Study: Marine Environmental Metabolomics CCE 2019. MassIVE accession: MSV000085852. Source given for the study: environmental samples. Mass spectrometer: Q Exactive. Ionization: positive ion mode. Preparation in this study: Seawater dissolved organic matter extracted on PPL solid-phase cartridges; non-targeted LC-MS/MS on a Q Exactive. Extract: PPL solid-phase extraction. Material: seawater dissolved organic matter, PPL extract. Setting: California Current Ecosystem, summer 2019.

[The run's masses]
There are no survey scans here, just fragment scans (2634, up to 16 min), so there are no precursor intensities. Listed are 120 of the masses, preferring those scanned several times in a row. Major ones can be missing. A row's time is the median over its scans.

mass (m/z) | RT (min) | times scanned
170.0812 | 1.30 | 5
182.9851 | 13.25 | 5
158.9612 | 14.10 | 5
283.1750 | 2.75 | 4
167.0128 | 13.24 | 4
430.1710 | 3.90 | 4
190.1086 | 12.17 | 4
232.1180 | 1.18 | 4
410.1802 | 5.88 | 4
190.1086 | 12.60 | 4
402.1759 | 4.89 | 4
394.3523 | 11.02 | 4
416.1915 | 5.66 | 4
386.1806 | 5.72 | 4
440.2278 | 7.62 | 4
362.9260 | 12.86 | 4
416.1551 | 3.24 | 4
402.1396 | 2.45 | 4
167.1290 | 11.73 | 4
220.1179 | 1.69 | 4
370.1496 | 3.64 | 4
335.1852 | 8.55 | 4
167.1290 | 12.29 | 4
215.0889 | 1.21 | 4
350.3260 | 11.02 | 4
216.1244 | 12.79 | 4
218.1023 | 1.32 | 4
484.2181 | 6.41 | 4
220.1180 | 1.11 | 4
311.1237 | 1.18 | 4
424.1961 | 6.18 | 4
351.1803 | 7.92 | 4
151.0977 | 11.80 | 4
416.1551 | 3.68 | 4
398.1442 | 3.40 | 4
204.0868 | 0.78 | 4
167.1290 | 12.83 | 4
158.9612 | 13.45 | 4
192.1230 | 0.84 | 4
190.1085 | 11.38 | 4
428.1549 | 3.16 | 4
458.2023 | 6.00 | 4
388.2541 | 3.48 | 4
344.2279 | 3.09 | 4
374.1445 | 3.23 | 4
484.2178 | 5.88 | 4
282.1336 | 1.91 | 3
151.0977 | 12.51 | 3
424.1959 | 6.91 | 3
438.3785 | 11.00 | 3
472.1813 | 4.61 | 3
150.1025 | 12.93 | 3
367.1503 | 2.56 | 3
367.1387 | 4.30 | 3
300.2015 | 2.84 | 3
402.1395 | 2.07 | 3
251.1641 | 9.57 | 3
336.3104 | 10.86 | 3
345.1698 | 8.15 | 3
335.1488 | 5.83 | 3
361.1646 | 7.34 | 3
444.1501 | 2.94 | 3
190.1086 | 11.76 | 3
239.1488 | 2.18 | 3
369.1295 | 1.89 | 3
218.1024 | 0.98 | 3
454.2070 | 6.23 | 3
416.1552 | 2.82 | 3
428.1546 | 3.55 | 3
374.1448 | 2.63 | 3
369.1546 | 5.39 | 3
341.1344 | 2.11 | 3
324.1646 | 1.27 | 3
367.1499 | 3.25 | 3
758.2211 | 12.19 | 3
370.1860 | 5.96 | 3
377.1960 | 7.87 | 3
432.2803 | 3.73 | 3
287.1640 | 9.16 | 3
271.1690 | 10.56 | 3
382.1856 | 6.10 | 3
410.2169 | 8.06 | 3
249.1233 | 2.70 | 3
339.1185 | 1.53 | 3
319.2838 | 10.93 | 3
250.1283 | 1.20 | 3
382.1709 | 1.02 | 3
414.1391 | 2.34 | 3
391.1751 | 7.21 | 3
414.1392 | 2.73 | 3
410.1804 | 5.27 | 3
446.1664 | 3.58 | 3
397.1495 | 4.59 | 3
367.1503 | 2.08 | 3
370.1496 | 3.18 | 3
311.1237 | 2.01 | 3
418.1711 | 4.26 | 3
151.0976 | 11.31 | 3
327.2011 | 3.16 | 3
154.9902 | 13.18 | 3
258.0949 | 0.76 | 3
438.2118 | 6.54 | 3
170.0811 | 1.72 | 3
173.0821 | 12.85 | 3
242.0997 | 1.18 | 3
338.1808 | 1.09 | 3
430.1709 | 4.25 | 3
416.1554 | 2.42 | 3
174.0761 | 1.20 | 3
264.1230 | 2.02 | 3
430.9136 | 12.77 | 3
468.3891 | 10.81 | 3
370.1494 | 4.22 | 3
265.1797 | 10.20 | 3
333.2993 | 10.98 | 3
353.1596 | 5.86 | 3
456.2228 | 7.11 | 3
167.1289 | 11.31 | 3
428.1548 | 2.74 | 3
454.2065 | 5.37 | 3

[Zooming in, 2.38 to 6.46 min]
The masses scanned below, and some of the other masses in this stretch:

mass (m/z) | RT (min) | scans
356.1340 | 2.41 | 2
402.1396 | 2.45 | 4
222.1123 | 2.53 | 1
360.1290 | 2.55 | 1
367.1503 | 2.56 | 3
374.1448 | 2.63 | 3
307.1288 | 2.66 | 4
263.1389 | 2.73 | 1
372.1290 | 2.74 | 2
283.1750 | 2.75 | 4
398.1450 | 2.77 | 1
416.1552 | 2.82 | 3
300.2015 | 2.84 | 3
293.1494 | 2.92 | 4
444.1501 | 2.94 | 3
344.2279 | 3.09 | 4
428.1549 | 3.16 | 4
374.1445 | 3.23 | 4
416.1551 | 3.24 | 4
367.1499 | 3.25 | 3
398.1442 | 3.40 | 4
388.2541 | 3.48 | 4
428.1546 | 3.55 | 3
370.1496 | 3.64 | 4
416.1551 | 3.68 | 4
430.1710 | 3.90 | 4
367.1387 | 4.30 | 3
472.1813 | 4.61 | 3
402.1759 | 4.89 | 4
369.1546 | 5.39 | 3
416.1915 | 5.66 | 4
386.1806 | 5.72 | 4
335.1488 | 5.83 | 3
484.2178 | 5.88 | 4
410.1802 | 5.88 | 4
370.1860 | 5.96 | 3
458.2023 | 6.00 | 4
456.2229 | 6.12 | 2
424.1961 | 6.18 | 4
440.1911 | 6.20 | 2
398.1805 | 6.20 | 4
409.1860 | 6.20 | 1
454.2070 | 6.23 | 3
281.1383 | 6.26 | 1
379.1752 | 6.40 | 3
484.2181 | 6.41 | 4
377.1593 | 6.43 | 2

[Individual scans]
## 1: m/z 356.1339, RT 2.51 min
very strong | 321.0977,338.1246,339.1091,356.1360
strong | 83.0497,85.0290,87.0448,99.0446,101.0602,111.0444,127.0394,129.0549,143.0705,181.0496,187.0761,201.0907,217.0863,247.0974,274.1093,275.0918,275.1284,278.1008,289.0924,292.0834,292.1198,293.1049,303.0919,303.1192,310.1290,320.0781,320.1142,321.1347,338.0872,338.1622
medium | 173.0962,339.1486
Tentative composition C16H22NO8+.
Fragment ions: m/z 83.0497 C5H7O+; m/z 85.0290 C4H5O2+; m/z 87.0448 C4H7O2+; m/z 99.0446 C5H7O2+; m/z 101.0602 C5H9O2+; m/z 111.0444 C6H7O2+; m/z 127.0394 C6H7O3+; m/z 129.0549 C6H9O3+; m/z 143.0705 C7H11O3+; m/z 181.0496 C9H9O4+; m/z 187.0761 C12H11O2+; m/z 201.0907 C13H13O2+; m/z 217.0863 C13H13O3+; m/z 247.0974 C14H15O4+; m/z 275.0918 C15H15O5+; m/z 289.0924 C12H17O8+ (C4H5N lost); m/z 292.0834 C14H14NO6+; m/z 292.1198 C15H18NO5+ (CH2O2 + H2O lost); m/z 310.1290 C15H20NO6+ (CH2O2 lost); m/z 320.1142 C16H18NO6+ (2 H2O lost); m/z 321.0977 C16H17O7+ (H2O + NH3 lost); m/z 338.1246 C16H20NO7+ (H2O lost); m/z 339.1091 C16H19O8+ (NH3 lost); m/z 356.1360 precursor

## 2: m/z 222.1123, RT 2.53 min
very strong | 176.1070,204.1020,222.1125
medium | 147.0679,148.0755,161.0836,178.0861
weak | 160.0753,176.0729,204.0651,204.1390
Likely formula C12H15NO3 ([M+H]+, ion C12H16NO3+).
Fragment ions: m/z 147.0679 C9H9NO+•; m/z 148.0755 C9H10NO+ (C3H6O2 lost); m/z 161.0836 C10H11NO+•; m/z 176.1070 C11H14NO+ (CH2O2 lost); m/z 178.0861 C10H12NO2+ (C2H4O lost); m/z 204.1020 C12H14NO2+ (H2O lost); m/z 222.1125 precursor

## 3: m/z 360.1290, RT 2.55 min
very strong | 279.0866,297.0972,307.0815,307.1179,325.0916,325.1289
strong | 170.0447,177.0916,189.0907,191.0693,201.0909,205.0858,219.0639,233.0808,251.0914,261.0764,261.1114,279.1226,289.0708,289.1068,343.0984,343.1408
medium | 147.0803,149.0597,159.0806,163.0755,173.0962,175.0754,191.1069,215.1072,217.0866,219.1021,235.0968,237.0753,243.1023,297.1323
Composition C15H22NO9+; not identified further.
Fragment ions: m/z 147.0803 C10H11O+; m/z 149.0597 C9H9O2+; m/z 159.0806 C11H11O+; m/z 163.0755 C10H11O2+; m/z 170.0447 C7H8NO4+; m/z 175.0754 C11H11O2+; m/z 177.0916 C11H13O2+; m/z 189.0907 C12H13O2+; m/z 191.1069 C12H15O2+; m/z 201.0909 C13H13O2+; m/z 205.0858 C12H13O3+; m/z 215.1072 C14H15O2+; m/z 217.0866 C13H13O3+; m/z 219.1021 C13H15O3+; m/z 233.0808 C13H13O4+; m/z 235.0968 C13H15O4+; m/z 251.0914 C13H15O5+; m/z 261.0764 C14H13O5+; m/z 279.0866 C14H15O6+; m/z 289.0708 C15H13O6+; m/z 297.0972 C14H17O7+ (CH5NO2 lost); m/z 307.0815 C15H15O7+ (2 H2O + NH3 lost); m/z 325.0916 C15H17O8+ (H2O + NH3 lost)

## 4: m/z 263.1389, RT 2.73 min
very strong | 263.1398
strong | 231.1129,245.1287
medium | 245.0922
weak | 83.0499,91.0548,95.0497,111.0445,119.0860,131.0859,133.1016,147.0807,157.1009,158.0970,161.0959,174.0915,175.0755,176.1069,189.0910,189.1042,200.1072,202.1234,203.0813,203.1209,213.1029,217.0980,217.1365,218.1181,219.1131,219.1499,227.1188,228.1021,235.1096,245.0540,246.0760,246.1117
Composition C14H19N2O3+; not identified further.
Fragment ions: m/z 83.0499 C5H7O+; m/z 91.0548 C7H7+; m/z 95.0497 C6H7O+; m/z 111.0445 C6H7O2+; m/z 119.0860 C9H11+; m/z 131.0859 C10H11+; m/z 147.0807 C10H11O+; m/z 158.0970 C11H12N+; m/z 161.0959 C11H13O+; m/z 174.0915 C11H12NO+ (C3H7NO2 lost); m/z 175.0755 C11H11O2+ (C3H8N2O lost); m/z 176.1069 C11H14NO+ (C3H5NO2 lost); m/z 189.0910 C12H13O2+ (C2H6N2O lost); m/z 200.1072 C13H14NO+ (CH5NO2 lost); m/z 202.1234 C13H16NO+ (CH3NO2 lost); m/z 203.0813 C11H11N2O2+ (C3H8O lost); m/z 213.1029 C13H13N2O+; m/z 217.0980 C12H13N2O2+ (C2H6O lost); m/z 218.1181 C13H16NO2+ (CH3NO lost); m/z 219.1131 C12H15N2O2+ (C2H4O lost); m/z 219.1499 C13H19N2O+ (CO2 lost); m/z 227.1188 C14H15N2O+ (2 H2O lost); m/z 228.1021 C14H14NO2+ (H2O + NH3 lost); m/z 231.1129 C13H15N2O2+ (CH4O lost); m/z 245.1287 C14H17N2O2+ (H2O lost); m/z 263.1398 precursor

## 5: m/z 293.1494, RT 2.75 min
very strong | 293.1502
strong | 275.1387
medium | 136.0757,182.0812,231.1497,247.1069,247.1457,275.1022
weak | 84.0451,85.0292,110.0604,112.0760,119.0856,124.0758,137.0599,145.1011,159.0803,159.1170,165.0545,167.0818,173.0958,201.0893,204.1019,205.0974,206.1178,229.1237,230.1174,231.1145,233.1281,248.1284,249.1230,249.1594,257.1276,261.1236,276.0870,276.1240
Composition C15H21N2O4+; not identified further.
Fragment ions: m/z 84.0451 C4H6NO+; m/z 85.0292 C4H5O2+; m/z 110.0604 C6H8NO+; m/z 112.0760 C6H10NO+; m/z 119.0856 C9H11+; m/z 124.0758 C7H10NO+; m/z 136.0757 C8H10NO+; m/z 137.0599 C8H9O2+; m/z 159.0803 C11H11O+; m/z 159.1170 C12H15+; m/z 165.0545 C9H9O3+; m/z 167.0818 C8H11N2O2+; m/z 182.0812 C9H12NO3+; m/z 204.1019 C12H14NO2+ (C3H7NO2 lost); m/z 205.0974 C11H13N2O2+ (C4H8O2 lost); m/z 206.1178 C12H16NO2+ (C3H5NO2 lost); m/z 230.1174 C14H16NO2+ (CH5NO2 lost); m/z 231.1497 C14H19N2O+ (CH2O3 lost); m/z 233.1281 C13H17N2O2+ (C2H4O2 lost); m/z 247.1457 C14H19N2O2+ (CH2O2 lost); m/z 248.1284 C14H18NO3+ (CH3NO lost); m/z 261.1236 C14H17N2O3+ (CH4O lost); m/z 275.1387 C15H19N2O3+ (H2O lost); m/z 276.1240 C15H18NO4+ (NH3 lost); m/z 293.1502 precursor

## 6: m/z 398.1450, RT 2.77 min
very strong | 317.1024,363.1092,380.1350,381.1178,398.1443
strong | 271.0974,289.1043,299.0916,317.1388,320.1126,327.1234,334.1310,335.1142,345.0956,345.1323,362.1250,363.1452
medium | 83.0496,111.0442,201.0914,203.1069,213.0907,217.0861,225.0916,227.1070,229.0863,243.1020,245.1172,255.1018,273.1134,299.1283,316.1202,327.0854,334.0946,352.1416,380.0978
Composition C18H24NO9+; not identified further.
Fragment ions: m/z 83.0496 C5H7O+; m/z 111.0442 C6H7O2+; m/z 201.0914 C13H13O2+; m/z 203.1069 C13H15O2+; m/z 213.0907 C14H13O2+; m/z 217.0861 C13H13O3+; m/z 225.0916 C15H13O2+; m/z 227.1070 C15H15O2+; m/z 229.0863 C14H13O3+; m/z 243.1020 C15H15O3+; m/z 245.1172 C15H17O3+; m/z 255.1018 C16H15O3+; m/z 271.0974 C16H15O4+; m/z 273.1134 C16H17O4+; m/z 299.0916 C17H15O5+; m/z 317.1024 C17H17O6+; m/z 320.1126 C16H18NO6+ (C2H6O3 lost); m/z 335.1142 C17H19O7+ (CH5NO2 lost); m/z 362.1250 C18H20NO7+ (2 H2O lost); m/z 363.1092 C18H19O8+ (H2O + NH3 lost); m/z 380.1350 C18H22NO8+ (H2O lost); m/z 381.1178 C18H21O9+ (NH3 lost); m/z 398.1443 precursor

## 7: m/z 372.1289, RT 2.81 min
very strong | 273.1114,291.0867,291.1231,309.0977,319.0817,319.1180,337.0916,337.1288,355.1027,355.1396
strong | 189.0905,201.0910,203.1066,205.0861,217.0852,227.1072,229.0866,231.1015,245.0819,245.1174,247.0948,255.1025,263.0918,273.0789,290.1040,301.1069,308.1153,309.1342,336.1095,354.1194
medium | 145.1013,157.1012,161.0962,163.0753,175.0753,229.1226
Composition C16H22NO9+; not identified further.
Fragment ions: m/z 161.0962 C11H13O+; m/z 163.0753 C10H11O2+; m/z 175.0753 C11H11O2+; m/z 189.0905 C12H13O2+; m/z 201.0910 C13H13O2+; m/z 203.1066 C13H15O2+; m/z 205.0861 C12H13O3+; m/z 227.1072 C15H15O2+; m/z 229.0866 C14H13O3+; m/z 229.1226 C15H17O2+; m/z 231.1015 C14H15O3+; m/z 245.0819 C14H13O4+; m/z 245.1174 C15H17O3+; m/z 263.0918 C14H15O5+; m/z 290.1040 C15H16NO5+; m/z 291.0867 C15H15O6+; m/z 309.0977 C15H17O7+ (CH5NO2 lost); m/z 319.0817 C16H15O7+ (2 H2O + NH3 lost); m/z 336.1095 C16H18NO7+ (2 H2O lost); m/z 337.0916 C16H17O8+ (H2O + NH3 lost); m/z 354.1194 C16H20NO8+ (H2O lost); m/z 355.1027 C16H19O9+ (NH3 lost)

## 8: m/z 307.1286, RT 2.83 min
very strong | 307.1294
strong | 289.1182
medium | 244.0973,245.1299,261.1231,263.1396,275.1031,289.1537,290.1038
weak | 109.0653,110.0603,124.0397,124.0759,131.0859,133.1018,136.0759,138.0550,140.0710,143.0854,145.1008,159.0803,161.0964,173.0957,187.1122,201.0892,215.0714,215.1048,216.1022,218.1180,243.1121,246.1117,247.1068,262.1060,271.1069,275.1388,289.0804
Composition C15H19N2O5+; not identified further.
Fragment ions: m/z 109.0653 C7H9O+; m/z 110.0603 C6H8NO+; m/z 124.0397 C6H6NO2+; m/z 124.0759 C7H10NO+; m/z 131.0859 C10H11+; m/z 136.0759 C8H10NO+; m/z 138.0550 C7H8NO2+; m/z 140.0710 C7H10NO2+; m/z 143.0854 C11H11+; m/z 159.0803 C11H11O+; m/z 161.0964 C11H13O+; m/z 187.1122 C13H15O+; m/z 215.0714 C13H11O3+ (C2H8N2O2 lost); m/z 216.1022 C13H14NO2+ (C2H5NO3 lost); m/z 218.1180 C13H16NO2+ (C2H3NO3 lost); m/z 244.0973 C14H14NO3+ (CH5NO2 lost); m/z 245.1299 C14H17N2O2+ (CH2O3 lost); m/z 261.1231 C14H17N2O3+ (CH2O2 lost); m/z 263.1396 C14H19N2O3+ (CO2 lost); m/z 275.1031 C14H15N2O4+ (CH4O lost); m/z 289.1182 C15H17N2O4+ (H2O lost); m/z 290.1038 C15H16NO5+ (NH3 lost); m/z 307.1294 precursor

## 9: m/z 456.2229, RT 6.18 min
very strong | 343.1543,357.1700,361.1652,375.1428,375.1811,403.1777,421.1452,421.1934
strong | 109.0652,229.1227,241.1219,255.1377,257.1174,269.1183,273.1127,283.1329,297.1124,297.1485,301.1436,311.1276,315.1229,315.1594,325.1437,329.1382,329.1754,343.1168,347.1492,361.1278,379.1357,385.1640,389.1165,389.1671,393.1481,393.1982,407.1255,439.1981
Likely formula C22H30O9 ([M+NH4]+, ion C22H34NO9+).

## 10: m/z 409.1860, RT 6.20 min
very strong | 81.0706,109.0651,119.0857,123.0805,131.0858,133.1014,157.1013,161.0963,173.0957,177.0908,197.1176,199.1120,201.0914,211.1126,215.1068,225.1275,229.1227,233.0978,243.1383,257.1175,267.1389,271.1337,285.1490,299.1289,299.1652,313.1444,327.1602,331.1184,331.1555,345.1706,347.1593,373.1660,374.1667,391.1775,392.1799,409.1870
Tentative composition C21H29O8+. Likely class: Prenol lipids.
Fragment ions: m/z 81.0706 C6H9+; m/z 109.0651 C7H9O+; m/z 119.0857 C9H11+; m/z 123.0805 C8H11O+; m/z 131.0858 C10H11+; m/z 161.0963 C11H13O+; m/z 177.0908 C11H13O2+; m/z 197.1176 C11H17O3+; m/z 199.1120 C14H15O+; m/z 201.0914 C13H13O2+; m/z 211.1126 C15H15O+; m/z 215.1068 C14H15O2+; m/z 225.1275 C16H17O+; m/z 229.1227 C15H17O2+; m/z 243.1383 C16H19O2+; m/z 257.1175 C16H17O3+; m/z 267.1389 C18H19O2+; m/z 271.1337 C17H19O3+; m/z 285.1490 C18H21O3+; m/z 299.1289 C18H19O4+; m/z 299.1652 C19H23O3+; m/z 313.1444 C19H21O4+; m/z 327.1602 C20H23O4+; m/z 331.1184 C18H19O6+; m/z 331.1555 C19H23O5+ (C2H6O3 lost); m/z 345.1706 C20H25O5+ (CH2O2 + H2O lost); m/z 373.1660 C21H25O6+ (2 H2O lost); m/z 391.1775 C21H27O7+ (H2O lost); m/z 409.1870 precursor

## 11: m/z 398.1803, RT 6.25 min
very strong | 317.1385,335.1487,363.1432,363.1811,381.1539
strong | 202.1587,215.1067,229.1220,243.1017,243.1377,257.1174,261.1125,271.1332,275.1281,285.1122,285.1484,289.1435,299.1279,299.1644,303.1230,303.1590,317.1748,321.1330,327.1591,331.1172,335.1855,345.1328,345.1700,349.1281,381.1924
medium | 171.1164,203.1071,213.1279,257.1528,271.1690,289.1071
Composition C19H28NO8+; not identified further.
Fragment ions: m/z 171.1164 C13H15+; m/z 202.1587 C14H20N+; m/z 203.1071 C13H15O2+; m/z 213.1279 C15H17O+; m/z 215.1067 C14H15O2+; m/z 229.1220 C15H17O2+; m/z 243.1377 C16H19O2+; m/z 257.1174 C16H17O3+; m/z 261.1125 C15H17O4+; m/z 271.1332 C17H19O3+; m/z 271.1690 C18H23O2+; m/z 275.1281 C16H19O4+; m/z 285.1122 C17H17O4+; m/z 285.1484 C18H21O3+; m/z 289.1071 C16H17O5+; m/z 289.1435 C17H21O4+; m/z 299.1279 C18H19O4+; m/z 303.1230 C17H19O5+; m/z 303.1590 C18H23O4+ (CH5NO4 lost); m/z 317.1385 C18H21O5+; m/z 321.1330 C17H21O6+ (C2H7NO2 lost); m/z 331.1172 C18H19O6+; m/z 335.1487 C18H23O6+ (CH5NO2 lost); m/z 349.1281 C18H21O7+

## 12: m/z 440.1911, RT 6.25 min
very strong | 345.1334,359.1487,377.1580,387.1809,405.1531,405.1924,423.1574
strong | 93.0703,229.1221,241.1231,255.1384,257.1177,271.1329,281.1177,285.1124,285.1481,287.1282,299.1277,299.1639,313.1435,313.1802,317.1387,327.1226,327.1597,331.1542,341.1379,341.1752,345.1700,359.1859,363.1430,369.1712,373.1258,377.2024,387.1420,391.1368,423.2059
Tentative composition C21H30NO9+. Another ion of the same compound would help confirm this.

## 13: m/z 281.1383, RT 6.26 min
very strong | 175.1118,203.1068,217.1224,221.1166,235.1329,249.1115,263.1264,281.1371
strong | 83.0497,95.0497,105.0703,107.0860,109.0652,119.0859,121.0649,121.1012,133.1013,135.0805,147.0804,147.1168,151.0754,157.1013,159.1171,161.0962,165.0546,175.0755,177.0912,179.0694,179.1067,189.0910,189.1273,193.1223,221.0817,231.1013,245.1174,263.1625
Mass differences fit CH2O2 to 235.1329, C2H4O2 to 221.1166, CH2O2 + H2O to 217.1224, C6H10O4 to 135.0805. Fragments with one fitting formula: 159.1171 C12H15+, 147.1168 C11H15+, 135.0805 C9H11O+, 121.1012 C9H13+, 121.0649 C8H9O+, 119.0859 C9H11+, 109.0652 C7H9O+, 107.0860 C8H11+, 105.0703 C8H9+, 95.0497 C6H7O+, 83.0497 C5H7O+.

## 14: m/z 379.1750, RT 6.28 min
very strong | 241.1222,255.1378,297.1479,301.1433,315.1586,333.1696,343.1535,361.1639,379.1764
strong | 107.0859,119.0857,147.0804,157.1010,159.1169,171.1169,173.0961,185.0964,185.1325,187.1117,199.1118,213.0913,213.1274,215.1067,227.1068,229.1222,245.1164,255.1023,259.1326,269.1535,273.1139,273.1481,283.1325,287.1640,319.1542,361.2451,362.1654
Likely formula C20H26O7 ([M+H]+, ion C20H27O7+).
Fragment ions: m/z 107.0859 C8H11+; m/z 119.0857 C9H11+; m/z 147.0804 C10H11O+; m/z 159.1169 C12H15+; m/z 171.1169 C13H15+; m/z 185.0964 C13H13O+; m/z 185.1325 C14H17+; m/z 187.1117 C13H15O+; m/z 199.1118 C14H15O+; m/z 213.0913 C14H13O2+; m/z 213.1274 C15H17O+; m/z 215.1067 C14H15O2+; m/z 227.1068 C15H15O2+; m/z 229.1222 C15H17O2+; m/z 241.1222 C16H17O2+; m/z 255.1378 C17H19O2+; m/z 269.1535 C18H21O2+; m/z 273.1139 C16H17O4+; m/z 287.1640 C18H23O3+ (C2H4O4 lost); m/z 301.1433 C18H21O4+ (C2H6O3 lost); m/z 319.1542 C18H23O5+ (C2H4O2 lost); m/z 333.1696 C19H25O5+ (CH2O2 lost); m/z 379.1764 precursor

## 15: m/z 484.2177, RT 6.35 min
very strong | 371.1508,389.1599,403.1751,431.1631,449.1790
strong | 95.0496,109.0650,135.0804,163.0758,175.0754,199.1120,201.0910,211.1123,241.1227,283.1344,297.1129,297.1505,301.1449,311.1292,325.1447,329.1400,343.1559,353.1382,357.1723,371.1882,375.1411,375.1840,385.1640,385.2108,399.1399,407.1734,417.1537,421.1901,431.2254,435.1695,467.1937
Composition C23H34NO10+; not identified further.
Fragment ions: m/z 95.0496 C6H7O+; m/z 109.0650 C7H9O+; m/z 135.0804 C9H11O+; m/z 163.0758 C10H11O2+; m/z 175.0754 C11H11O2+; m/z 199.1120 C14H15O+; m/z 201.0910 C13H13O2+; m/z 211.1123 C15H15O+; m/z 241.1227 C16H17O2+; m/z 301.1449 C18H21O4+; m/z 325.1447 C20H21O4+; m/z 343.1559 C20H23O5+; m/z 353.1382 C21H21O5+; m/z 371.1508 C21H23O6+; m/z 385.2108 C19H31NO7+•; m/z 389.1599 C21H25O7+; m/z 403.1751 C22H27O7+; m/z 467.1937 C23H31O10+ (NH3 lost)

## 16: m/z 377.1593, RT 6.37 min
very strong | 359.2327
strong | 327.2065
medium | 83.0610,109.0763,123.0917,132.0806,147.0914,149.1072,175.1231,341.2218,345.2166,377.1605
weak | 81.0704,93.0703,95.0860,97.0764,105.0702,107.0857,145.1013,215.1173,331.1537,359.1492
Composition C20H25O7+; not identified further. This scan alone may not settle the call.

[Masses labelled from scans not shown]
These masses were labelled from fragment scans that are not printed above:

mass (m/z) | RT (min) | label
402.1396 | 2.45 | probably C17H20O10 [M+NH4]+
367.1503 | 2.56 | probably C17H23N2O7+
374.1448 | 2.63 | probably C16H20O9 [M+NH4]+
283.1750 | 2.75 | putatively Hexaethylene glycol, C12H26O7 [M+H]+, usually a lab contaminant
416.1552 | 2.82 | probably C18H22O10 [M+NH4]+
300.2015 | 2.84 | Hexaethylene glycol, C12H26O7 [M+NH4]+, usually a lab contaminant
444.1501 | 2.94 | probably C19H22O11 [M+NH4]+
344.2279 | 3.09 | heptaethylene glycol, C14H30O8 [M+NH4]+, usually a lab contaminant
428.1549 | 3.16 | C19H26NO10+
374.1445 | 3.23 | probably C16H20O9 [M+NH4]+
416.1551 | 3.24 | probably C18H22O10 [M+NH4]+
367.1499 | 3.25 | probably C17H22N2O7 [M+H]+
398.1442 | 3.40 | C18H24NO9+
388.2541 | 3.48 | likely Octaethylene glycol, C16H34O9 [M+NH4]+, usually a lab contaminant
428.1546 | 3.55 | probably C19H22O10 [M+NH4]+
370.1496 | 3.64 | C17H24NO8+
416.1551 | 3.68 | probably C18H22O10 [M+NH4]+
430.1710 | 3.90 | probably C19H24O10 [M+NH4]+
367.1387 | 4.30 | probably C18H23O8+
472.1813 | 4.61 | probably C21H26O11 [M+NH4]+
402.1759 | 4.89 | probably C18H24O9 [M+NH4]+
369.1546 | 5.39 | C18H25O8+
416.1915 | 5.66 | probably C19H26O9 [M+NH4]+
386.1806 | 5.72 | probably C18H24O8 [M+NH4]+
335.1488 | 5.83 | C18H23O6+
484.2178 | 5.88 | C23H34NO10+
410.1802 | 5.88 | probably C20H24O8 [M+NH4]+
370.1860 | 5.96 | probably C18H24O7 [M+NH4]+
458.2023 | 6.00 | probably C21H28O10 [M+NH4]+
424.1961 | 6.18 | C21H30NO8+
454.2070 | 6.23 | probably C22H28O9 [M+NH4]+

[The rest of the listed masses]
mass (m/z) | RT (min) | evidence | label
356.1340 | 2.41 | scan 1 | tentatively C16H22NO8+
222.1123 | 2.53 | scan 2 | probably C12H15NO3 [M+H]+
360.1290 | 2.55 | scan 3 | C15H22NO9+
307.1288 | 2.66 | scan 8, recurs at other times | C15H19N2O5+ (perhaps background, or a peak's tail)
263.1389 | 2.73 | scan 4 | C14H19N2O3+
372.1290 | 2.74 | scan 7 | C16H22NO9+
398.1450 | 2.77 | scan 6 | C18H24NO9+
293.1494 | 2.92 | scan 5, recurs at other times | C15H21N2O4+ (perhaps background, or a peak's tail)
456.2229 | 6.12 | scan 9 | probably C22H30O9 [M+NH4]+
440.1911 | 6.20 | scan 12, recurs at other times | tentatively C21H30NO9+ (perhaps background, or a peak's tail)
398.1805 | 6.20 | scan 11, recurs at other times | C19H28NO8+ (perhaps background, or a peak's tail)
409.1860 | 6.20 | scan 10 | tentatively C21H29O8+
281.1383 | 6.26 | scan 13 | unlabelled
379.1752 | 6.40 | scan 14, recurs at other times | probably C20H26O7 [M+H]+ (perhaps background, or a peak's tail)
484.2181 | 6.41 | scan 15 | C23H34NO10+
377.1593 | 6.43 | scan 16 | probably C20H25O7+